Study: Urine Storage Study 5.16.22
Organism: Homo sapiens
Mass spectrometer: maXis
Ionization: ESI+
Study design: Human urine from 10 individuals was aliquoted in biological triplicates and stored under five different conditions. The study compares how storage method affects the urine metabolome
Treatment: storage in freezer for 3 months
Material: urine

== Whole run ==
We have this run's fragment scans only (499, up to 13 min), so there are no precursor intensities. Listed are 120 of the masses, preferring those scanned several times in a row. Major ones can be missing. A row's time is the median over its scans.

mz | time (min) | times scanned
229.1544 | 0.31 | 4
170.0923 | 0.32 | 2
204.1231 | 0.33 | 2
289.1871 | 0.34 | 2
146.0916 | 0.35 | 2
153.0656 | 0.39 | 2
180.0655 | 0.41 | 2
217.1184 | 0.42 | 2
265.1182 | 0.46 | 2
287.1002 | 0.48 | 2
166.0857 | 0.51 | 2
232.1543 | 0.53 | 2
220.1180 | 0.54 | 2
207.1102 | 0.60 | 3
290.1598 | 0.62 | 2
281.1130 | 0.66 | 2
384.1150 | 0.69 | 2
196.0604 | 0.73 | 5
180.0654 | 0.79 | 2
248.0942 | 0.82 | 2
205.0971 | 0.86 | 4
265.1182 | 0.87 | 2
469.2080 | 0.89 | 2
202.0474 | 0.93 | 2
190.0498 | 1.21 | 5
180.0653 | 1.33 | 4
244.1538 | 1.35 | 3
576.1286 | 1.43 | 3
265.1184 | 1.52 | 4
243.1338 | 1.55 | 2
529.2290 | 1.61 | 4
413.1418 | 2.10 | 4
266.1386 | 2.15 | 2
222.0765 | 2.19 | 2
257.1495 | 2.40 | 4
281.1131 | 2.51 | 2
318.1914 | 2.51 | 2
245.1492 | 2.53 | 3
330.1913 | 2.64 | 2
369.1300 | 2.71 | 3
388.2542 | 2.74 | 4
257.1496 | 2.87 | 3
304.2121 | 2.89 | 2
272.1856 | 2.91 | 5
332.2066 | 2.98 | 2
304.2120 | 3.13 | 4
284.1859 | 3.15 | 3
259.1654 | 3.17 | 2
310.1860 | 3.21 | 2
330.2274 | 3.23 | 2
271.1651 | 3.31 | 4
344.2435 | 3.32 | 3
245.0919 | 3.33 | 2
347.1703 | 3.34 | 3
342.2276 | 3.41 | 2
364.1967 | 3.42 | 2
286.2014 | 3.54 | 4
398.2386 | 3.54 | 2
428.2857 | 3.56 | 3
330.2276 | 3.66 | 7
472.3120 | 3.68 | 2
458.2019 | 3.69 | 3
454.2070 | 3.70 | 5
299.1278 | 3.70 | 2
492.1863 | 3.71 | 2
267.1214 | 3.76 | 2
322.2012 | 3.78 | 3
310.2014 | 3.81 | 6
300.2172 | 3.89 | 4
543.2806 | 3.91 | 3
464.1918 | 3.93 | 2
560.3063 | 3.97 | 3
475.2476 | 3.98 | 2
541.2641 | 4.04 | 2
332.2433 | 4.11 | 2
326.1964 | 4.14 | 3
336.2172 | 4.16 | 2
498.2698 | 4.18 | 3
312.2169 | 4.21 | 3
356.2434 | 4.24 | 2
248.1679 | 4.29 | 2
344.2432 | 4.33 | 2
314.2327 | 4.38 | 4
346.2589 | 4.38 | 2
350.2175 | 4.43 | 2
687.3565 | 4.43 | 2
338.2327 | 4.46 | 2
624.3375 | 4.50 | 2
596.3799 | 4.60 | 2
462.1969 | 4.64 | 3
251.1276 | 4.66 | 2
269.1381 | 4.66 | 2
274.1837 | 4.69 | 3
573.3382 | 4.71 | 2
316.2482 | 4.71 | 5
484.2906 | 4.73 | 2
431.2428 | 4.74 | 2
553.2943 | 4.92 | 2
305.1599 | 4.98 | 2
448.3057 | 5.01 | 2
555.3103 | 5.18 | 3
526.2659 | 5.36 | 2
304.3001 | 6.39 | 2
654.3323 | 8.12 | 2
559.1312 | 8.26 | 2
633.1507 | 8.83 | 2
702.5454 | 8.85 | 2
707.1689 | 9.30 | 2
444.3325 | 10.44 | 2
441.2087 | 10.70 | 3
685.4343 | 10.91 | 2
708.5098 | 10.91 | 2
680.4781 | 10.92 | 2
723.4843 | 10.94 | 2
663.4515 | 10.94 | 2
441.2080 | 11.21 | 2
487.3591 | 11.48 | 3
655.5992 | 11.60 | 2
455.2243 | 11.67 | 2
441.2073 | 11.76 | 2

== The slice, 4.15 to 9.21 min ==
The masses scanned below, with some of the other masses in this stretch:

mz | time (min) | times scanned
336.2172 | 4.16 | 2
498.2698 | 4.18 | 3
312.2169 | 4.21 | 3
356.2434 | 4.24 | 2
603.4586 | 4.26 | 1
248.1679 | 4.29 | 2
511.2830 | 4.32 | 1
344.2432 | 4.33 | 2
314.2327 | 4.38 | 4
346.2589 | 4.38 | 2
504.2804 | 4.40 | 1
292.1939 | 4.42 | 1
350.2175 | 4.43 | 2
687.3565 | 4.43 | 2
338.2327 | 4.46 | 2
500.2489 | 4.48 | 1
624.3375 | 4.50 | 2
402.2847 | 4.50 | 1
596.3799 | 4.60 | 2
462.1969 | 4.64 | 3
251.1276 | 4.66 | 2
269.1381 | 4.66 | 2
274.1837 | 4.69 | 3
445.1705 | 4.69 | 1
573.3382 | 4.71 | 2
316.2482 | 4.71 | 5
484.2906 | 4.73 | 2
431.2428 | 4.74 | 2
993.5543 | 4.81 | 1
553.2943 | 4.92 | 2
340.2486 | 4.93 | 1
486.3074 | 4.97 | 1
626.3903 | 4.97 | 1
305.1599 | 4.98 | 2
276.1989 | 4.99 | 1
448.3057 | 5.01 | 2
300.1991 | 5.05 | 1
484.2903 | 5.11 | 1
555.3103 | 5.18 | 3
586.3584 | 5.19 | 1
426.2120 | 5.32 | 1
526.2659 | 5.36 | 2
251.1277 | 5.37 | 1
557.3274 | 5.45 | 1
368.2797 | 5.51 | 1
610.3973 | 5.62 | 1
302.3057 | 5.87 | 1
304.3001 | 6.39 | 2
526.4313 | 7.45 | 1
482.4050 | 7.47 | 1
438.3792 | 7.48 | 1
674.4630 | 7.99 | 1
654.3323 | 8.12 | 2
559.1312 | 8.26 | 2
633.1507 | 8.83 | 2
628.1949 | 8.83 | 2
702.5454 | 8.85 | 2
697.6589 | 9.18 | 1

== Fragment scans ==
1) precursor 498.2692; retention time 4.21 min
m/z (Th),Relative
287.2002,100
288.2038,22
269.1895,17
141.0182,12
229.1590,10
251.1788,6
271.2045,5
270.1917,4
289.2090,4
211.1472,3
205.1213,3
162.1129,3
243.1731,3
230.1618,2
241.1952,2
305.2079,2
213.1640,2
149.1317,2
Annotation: C25H40NO9+; most likely C25H36O9 as [M+NH4]+. No structure assigned. Confidence 0.98.
Fragment ions: 141.0182 C6H5O4+ | 229.1590 C16H21O+ | 251.1788 C19H23+ | 269.1895 C19H25O+ | 271.2045 C19H27O+ | 287.2002 C19H27O2+
Ranked candidates for C25H36O9 [M+NH4]+: 11-Oxo-androsterone glucuronide, CC12CC(=O)C3C(CCC4CC(OC5OC(C(=O)O)C(O)C(O)C5O)CCC43C)C1CCC2=O 14% | none of these 86%

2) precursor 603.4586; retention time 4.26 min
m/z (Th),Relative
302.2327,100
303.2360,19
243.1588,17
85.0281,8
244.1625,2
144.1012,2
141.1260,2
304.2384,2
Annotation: The ion is C32H63N2O8+. Confidence 0.97. Likely class: Fatty Acyls.
Fragment ions: 85.0281 C4H5O2+ | 243.1588 C13H23O4+ | 302.2327 C16H32NO4+

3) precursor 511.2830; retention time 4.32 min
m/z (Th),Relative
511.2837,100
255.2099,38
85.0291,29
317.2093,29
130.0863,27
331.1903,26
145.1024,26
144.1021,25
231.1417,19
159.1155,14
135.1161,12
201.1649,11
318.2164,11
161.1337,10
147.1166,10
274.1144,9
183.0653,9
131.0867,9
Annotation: Fragments with one fitting formula: 147.1166 C11H15+, 144.1021 C7H14NO2+, 135.1161 C10H15+, 130.0863 C6H12NO2+.

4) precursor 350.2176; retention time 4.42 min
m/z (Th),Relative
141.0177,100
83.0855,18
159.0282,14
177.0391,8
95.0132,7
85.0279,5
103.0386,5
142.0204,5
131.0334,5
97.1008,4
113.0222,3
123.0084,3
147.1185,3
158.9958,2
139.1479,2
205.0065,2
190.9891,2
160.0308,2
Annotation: C16H32NO7+; most likely C16H28O7 as [M+NH4]+. No structure assigned. Confidence 0.97.
Fragment ions: 83.0855 C6H11+ | 85.0279 C4H5O2+ | 95.0132 C5H3O2+ | 103.0386 C4H7O3+ | 131.0334 C5H7O4+ | 141.0177 C6H5O4+ | 159.0282 C6H7O5+ | 177.0391 C6H9O6+
Ranked candidates for C16H28O7 [M+NH4]+: CC1CCC(C(C)C)C(OC2OC(C(=O)O)C(O)C(O)C2O)C1 27% | none of these 73%

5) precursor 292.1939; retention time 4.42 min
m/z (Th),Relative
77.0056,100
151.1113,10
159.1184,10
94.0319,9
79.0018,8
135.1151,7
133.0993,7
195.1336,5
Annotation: Formula candidates: C14H30NO3S+ 0.48.

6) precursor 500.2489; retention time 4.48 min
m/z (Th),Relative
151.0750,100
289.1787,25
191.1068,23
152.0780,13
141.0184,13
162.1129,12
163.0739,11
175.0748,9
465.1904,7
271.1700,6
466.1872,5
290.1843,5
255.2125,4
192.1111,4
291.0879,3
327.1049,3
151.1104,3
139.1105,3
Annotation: C24H38NO10+; most likely C24H34O10 as [M+NH4]+. No structure assigned. Confidence 0.96.
Fragment ions: 141.0184 C6H5O4+ | 151.0750 C9H11O2+ | 162.1129 C7H16NO3+ | 175.0748 C11H11O2+ | 191.1068 C12H15O2+ | 289.1787 C18H25O3+

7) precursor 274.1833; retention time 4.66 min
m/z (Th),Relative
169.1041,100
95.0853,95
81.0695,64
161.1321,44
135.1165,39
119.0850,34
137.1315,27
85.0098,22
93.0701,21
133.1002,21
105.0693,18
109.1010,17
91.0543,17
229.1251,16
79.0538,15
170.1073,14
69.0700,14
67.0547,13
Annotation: Tentative composition C14H28NO2S+. Confidence 0.76.
Fragment ions: 67.0547 C5H7+ | 69.0700 C5H9+ | 79.0538 C6H7+ | 81.0695 C6H9+ | 85.0098 C4H5S+ | 91.0543 C7H7+ | 93.0701 C7H9+ | 95.0853 C7H11+ | 105.0693 C8H9+ | 109.1010 C8H13+ | 119.0850 C9H11+ | 133.1002 C10H13+ | 135.1165 C10H15+ | 137.1315 C10H17+ | 161.1321 C12H17+ | 169.1041 C10H17S+ | 229.1251 C12H21O2S+

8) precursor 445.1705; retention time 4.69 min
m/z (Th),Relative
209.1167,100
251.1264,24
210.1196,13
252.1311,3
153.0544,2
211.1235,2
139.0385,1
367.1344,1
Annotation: C20H29O11+; most likely C20H28O11 as [M+H]+. No structure assigned. Confidence 0.90.
Fragment ions: 209.1167 C12H17O3+ | 251.1264 C14H19O4+
Ranked candidates for C20H28O11 [M+H]+: CCCCCc1oc(CCC(=O)OC2OC(C(=O)O)C(O)C(O)C2O)c(C(=O)O)c1C (in silico) 11% | none of these 89%

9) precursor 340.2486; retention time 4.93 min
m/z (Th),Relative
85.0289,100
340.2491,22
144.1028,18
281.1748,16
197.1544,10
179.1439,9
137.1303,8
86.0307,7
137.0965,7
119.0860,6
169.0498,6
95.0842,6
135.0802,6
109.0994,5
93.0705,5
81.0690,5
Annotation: [M+H]+ of CAR 12:2, C19H33NO4 (rule-based lipid annotation).
Fragment ions: 81.0690 C6H9+ | 85.0289 C4H5O2+ | 93.0705 C7H9+ | 119.0860 C9H11+ | 135.0802 C9H11O+ | 137.0965 C9H13O+ | 169.0498 C8H9O4+ | 281.1748 C16H25O4+ | 340.2491 C19H34NO4+ precursor

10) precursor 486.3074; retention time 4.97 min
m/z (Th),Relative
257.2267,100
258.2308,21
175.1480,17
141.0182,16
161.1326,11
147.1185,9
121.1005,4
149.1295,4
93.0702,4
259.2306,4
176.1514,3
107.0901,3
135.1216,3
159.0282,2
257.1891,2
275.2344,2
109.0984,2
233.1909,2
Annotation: C25H44NO8+; most likely C25H40O8 as [M+NH4]+. No structure assigned. Confidence 0.98.
Fragment ions: 121.1005 C9H13+ | 141.0182 C6H5O4+ | 161.1326 C12H17+ | 175.1480 C13H19+ | 257.2267 C19H29+
Ranked candidates for C25H40O8 [M+NH4]+: Androstanediol glucuronide, CC12CCC3C(CCC4CC(OC5OC(C(=O)O)C(O)C(O)C5O)CCC43C)C1CCC2O 45% | 3alpha-hydroxy-5alpha-androstane 17-O-(beta-glucuronate), CC12CCC(O)CC1CCC1C2CCC2(C)C(OC3OC(C(=O)O)C(O)C(O)C3O)CCC12 22% | 3,17-Androstanediol glucuronide, CC12CCC3C(CCC4CC(OC(=O)C5OC(O)C(O)C(O)C5O)CCC43C)C1CCC2O 5% | CC12CCC(O)CC1CCC1C2CCC2(C)C(OC3C(O)OC(C(=O)O)C(O)C3O)CCC12 4% | none of these 24%

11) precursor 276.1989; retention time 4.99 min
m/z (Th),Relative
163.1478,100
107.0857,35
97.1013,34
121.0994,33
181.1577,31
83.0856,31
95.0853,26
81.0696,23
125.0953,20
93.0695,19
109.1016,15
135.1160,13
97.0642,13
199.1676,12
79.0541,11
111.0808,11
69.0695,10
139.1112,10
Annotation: Formula candidates: C14H30NO2S+ 0.74. If right, neutral C14H29NO2S, [M+H]+. Assuming C14H30NO2S+: peaks explained: 181.1577 C12H21O+, 163.1478 C12H19+, 139.1112 C9H15O+, 135.1160 C10H15+, 125.0953 C8H13O+, 111.0808 C7H11O+, 109.1016 C8H13+, 107.0857 C8H11+, 97.1013 C7H13+, 97.0642 C6H9O+, 95.0853 C7H11+, 93.0695 C7H9+, 83.0856 C6H11+, 81.0696 C6H9+, 79.0541 C6H7+, 69.0695 C5H9+.

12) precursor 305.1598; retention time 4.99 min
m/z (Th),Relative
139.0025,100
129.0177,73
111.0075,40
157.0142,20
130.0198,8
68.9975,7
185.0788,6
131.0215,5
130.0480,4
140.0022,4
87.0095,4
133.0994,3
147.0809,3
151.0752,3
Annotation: C14H25O7+; most likely C14H24O7 as [M+H]+. No structure assigned. Confidence 0.99. Likely class: Carboxylic acids and derivatives.
Fragment ions: 68.9975 C3HO2+ | 111.0075 C5H3O3+ | 129.0177 C5H5O4+
Ranked candidates for C14H24O7 [M+H]+: CCCCOC(=O)CC(O)(CC(=O)OCC)C(=O)OCC 6% | 5-butoxy-3-butoxycarbonyl-3-hydroxy-5-oxopentanoic acid, CCCCOC(=O)CC(O)(CC(=O)O)C(=O)OCCCC 5% | 1,3-Dibutyl citrate, CCCCOC(=O)CC(O)(CC(=O)OCCCC)C(=O)O 5% | none of these 84%

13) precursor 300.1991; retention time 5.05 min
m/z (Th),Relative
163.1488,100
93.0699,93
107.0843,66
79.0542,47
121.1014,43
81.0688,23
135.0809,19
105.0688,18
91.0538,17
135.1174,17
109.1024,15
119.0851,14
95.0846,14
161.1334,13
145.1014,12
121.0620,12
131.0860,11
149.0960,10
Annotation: Tentative composition C16H30NO2S+. Confidence 0.65.
Fragment ions: 79.0542 C6H7+ | 81.0688 C6H9+ | 91.0538 C7H7+ | 93.0699 C7H9+ | 95.0846 C7H11+ | 105.0688 C8H9+ | 119.0851 C9H11+ | 121.1014 C9H13+ | 131.0860 C10H11+ | 135.0809 C9H11O+ | 135.1174 C10H15+ | 145.1014 C11H13+ | 149.0960 C10H13O+

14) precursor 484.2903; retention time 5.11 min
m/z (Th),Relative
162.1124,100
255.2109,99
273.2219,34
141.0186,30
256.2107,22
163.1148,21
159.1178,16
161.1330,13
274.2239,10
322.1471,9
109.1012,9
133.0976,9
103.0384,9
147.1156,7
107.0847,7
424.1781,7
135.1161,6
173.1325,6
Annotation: Tentative composition C25H42NO8+. Confidence 0.82.
Fragment ions: 103.0384 C4H7O3+ | 107.0847 C8H11+ | 109.1012 C8H13+ | 135.1161 C10H15+ | 141.0186 C6H5O4+ | 147.1156 C11H15+ | 161.1330 C12H17+ | 162.1124 C7H16NO3+ | 173.1325 C13H17+ | 255.2109 C19H27+

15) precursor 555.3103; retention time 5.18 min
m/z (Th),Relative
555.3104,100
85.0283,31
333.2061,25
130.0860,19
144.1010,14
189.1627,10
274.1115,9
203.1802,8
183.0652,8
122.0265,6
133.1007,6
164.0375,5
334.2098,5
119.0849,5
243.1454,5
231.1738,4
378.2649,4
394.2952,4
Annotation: Fragments with one fitting formula: 133.1007 C10H13+, 130.0860 C6H12NO2+, 119.0849 C9H11+, 85.0283 C4H5O2+.

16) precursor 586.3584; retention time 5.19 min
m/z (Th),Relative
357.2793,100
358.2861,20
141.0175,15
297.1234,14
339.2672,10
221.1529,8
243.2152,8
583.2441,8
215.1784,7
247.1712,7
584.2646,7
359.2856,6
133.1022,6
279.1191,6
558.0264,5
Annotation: Likely CC(CCC(=O)O)C1CCC2C3C(O)CC4CC(OC5OC(C(=O)O)C(O)C(O)C5O)CCC4(C)C3CCC12C or a close isomer (C30H48O10, [M+NH4]+). Confidence 0.74. Likely class: Steroids and steroid derivatives.
Fragment ions: 141.0175 C6H5O4+ | 215.1784 C16H23+ | 221.1529 C14H21O2+ | 357.2793 C24H37O2+ | 358.2861 C24H38O2+•
Ranked candidates for C30H48O10 [M+NH4]+: CC(CCC(=O)O)C1CCC2C3C(O)CC4CC(OC5OC(C(=O)O)C(O)C(O)C5O)CCC4(C)C3CCC12C 11% | chenodeoxycholoyl-24-O-(beta-glucuronate), CC(CCC(=O)OC1OC(C(=O)O)C(O)C(O)C1O)C1CCC2C3C(O)CC4CC(O)CCC4(C)C3CCC12C 11% | deoxycholic acid 3-glucuronide, CC(CCC(=O)O)C1CCC2C3CCC4CC(OC5OC(C(=O)O)C(O)C(O)C5O)CCC4(C)C3CC(O)C12C 5% | hyodeoxycholate 6-O-(beta-glucuronate), CC(CCC(=O)O)C1CCC2C3CC(OC4OC(C(=O)O)C(O)C(O)C4O)C4CC(O)CCC4(C)C3CCC12C 4% | none of these 69%

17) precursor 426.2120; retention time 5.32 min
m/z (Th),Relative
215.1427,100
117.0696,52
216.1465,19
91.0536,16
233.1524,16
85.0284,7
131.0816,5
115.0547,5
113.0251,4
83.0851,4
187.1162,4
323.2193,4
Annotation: Tentative composition C21H32NO8+. Confidence 0.75.
Fragment ions: 83.0851 C6H11+ | 85.0284 C4H5O2+ | 91.0536 C7H7+ | 115.0547 C9H7+ | 117.0696 C9H9+ | 215.1427 C15H19O+ | 233.1524 C15H21O2+

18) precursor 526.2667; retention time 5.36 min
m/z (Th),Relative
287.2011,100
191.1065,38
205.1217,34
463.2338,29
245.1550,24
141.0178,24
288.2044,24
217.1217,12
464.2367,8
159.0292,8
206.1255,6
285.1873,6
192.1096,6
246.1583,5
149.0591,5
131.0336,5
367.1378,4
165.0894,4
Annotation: C26H40NO10+; most likely C26H36O10 as [M+NH4]+. No structure assigned. Confidence 0.88. Likely class: Prenol lipids.
Fragment ions: 131.0336 C5H7O4+ | 141.0178 C6H5O4+ | 149.0591 C9H9O2+ | 159.0292 C6H7O5+ | 191.1065 C12H15O2+ | 205.1217 C13H17O2+ | 217.1217 C14H17O2+ | 287.2011 C19H27O2+ | 367.1378 C18H23O8+

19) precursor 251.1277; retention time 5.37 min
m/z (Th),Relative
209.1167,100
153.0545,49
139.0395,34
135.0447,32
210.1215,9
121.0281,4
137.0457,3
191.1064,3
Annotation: C14H19O4+; most likely C14H18O4 as [M+H]+. No structure assigned. Confidence 0.79.
Fragment ions: 121.0281 C7H5O2+ | 135.0447 C8H7O2+ | 139.0395 C7H7O3+ | 153.0545 C8H9O3+ | 209.1167 C12H17O3+

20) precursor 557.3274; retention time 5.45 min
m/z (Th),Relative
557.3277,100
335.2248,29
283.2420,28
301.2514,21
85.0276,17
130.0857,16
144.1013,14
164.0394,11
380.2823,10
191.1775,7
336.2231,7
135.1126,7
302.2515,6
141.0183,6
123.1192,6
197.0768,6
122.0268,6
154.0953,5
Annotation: Fragments with one fitting formula: 144.1013 C7H14NO2+, 141.0183 C6H5O4+, 135.1126 C5H15N2O2+, 130.0857 C6H12NO2+, 85.0276 C4H5O2+.

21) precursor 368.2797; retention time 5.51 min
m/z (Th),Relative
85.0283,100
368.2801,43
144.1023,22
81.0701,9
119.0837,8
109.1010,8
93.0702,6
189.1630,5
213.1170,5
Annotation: The ion is C21H38NO4+. Confidence 1.00. Likely class: Fatty Acyls.
Fragment ions: 81.0701 C6H9+ | 85.0283 C4H5O2+ | 93.0702 C7H9+ | 109.1010 C8H13+ | 144.1023 C7H14NO2+ | 189.1630 C14H21+ | 368.2801 C21H38NO4+ precursor

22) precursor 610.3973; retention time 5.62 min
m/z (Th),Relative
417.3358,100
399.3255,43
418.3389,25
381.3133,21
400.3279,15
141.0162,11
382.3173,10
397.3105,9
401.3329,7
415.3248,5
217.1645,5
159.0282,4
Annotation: C33H56NO9+; most likely C33H52O9 as [M+NH4]+. No structure assigned. Confidence 0.95.
Fragment ions: 159.0282 C6H7O5+ | 381.3133 C27H41O+ | 397.3105 C27H41O2+ | 399.3255 C27H43O2+ | 417.3358 C27H45O3+

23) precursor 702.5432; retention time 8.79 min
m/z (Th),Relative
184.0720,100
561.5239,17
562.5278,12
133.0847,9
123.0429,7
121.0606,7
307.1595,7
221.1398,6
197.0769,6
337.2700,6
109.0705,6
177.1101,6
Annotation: The ion is best explained as C39H77NO7P+.
Fragment ions: 123.0429 C7H7O2+ | 561.5239 C37H69O3+

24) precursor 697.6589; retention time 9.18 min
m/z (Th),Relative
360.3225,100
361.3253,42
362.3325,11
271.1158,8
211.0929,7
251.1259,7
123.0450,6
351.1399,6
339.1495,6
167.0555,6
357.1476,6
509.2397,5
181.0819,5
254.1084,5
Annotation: The ion is C44H86N2NaO2+. Confidence 0.99.
Fragment ions: 360.3225 C22H43NNaO+

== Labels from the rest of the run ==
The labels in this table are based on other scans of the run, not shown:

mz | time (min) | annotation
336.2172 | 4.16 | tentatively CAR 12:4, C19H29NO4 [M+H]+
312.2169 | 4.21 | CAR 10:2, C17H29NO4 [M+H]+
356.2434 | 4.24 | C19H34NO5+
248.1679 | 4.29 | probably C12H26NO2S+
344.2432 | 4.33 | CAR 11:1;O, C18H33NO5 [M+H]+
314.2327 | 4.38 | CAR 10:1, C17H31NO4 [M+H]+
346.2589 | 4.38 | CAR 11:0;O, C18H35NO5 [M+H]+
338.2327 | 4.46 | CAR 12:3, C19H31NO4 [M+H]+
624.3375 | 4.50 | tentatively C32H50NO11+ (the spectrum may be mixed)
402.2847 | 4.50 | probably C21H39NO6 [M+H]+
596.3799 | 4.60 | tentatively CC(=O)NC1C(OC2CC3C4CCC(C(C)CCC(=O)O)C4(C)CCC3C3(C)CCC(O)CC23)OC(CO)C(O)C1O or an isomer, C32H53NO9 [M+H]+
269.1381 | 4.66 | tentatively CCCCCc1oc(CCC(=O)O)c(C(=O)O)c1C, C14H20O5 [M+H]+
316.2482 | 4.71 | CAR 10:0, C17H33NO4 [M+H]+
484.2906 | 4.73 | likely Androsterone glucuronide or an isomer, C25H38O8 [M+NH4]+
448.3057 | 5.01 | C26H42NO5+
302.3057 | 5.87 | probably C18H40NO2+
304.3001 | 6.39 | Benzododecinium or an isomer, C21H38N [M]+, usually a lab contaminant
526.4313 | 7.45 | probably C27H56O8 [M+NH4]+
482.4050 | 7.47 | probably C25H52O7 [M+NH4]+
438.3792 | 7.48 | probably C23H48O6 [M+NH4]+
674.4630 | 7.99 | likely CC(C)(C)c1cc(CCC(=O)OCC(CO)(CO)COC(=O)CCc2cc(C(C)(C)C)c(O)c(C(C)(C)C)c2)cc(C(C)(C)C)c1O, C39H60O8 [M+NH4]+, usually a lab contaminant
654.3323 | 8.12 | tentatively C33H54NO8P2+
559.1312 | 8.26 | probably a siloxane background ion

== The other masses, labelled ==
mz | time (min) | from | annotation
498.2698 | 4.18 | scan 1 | probably C25H36O9 [M+NH4]+
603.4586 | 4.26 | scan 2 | C32H63N2O8+
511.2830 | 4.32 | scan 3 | unknown
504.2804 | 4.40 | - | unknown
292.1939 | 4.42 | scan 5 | unknown
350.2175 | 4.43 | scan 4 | probably C16H28O7 [M+NH4]+
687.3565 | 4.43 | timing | probably [2M+Na]+ of the molecule that gives 350.2175 (C16H28O7)
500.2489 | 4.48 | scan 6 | probably C24H34O10 [M+NH4]+
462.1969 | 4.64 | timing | probably [M+NH4]+ of the molecule that gives 445.1705 (C20H28O11)
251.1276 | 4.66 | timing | probably [M+H-H2O]+ of the molecule that gives 269.1381 (tentatively CCCCCc1oc(CCC(=O)O)c(C(=O)O)c1C)
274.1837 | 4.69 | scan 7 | tentatively C14H28NO2S+
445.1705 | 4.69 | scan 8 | probably C20H28O11 [M+H]+
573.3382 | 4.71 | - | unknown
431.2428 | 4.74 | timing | probably [M+H-2H2O]+ of the molecule that gives 484.2906 (likely Androsterone glucuronide or an isomer)
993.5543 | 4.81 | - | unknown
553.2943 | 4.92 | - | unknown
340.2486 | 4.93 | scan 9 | CAR 12:2, C19H33NO4 [M+H]+
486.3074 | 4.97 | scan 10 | probably C25H40O8 [M+NH4]+
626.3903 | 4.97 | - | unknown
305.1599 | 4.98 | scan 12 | probably C14H24O7 [M+H]+
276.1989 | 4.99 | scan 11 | unknown
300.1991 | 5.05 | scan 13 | tentatively C16H30NO2S+
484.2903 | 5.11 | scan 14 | tentatively C25H42NO8+
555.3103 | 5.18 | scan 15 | unknown
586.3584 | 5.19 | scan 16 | likely CC(CCC(=O)O)C1CCC2C3C(O)CC4CC(OC5OC(C(=O)O)C(O)C(O)C5O)CCC4(C)C3CCC12C or an isomer, C30H48O10 [M+NH4]+
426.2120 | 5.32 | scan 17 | tentatively C21H32NO8+
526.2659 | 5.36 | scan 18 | probably C26H36O10 [M+NH4]+
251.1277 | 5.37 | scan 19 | probably C14H18O4 [M+H]+
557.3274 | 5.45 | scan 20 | unknown
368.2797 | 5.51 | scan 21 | C21H38NO4+
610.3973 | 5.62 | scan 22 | probably C33H52O9 [M+NH4]+
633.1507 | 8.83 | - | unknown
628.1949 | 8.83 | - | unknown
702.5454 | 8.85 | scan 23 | C39H77NO7P+
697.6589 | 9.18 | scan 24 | C44H86N2NaO2+

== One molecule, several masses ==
- At 4.43 min, 2 masses probably come from one molecule, C16H28O7: 350.2175 [M+NH4]+ and 687.3565 [2M+Na]+.
- At 4.66 min, 2 masses probably come from one molecule, tentatively CCCCCc1oc(CCC(=O)O)c(C(=O)O)c1C (C14H20O5): 269.1381 [M+H]+ and 251.1276 [M+H-H2O]+.
- At 4.69 min, 2 masses probably come from one molecule, C20H28O11: 445.1705 [M+H]+ and 462.1969 [M+NH4]+.
- At 4.73 min, 2 masses probably come from one molecule, likely Androsterone glucuronide or an isomer (C25H38O8): 484.2906 [M+NH4]+ and 431.2428 [M+H-2H2O]+.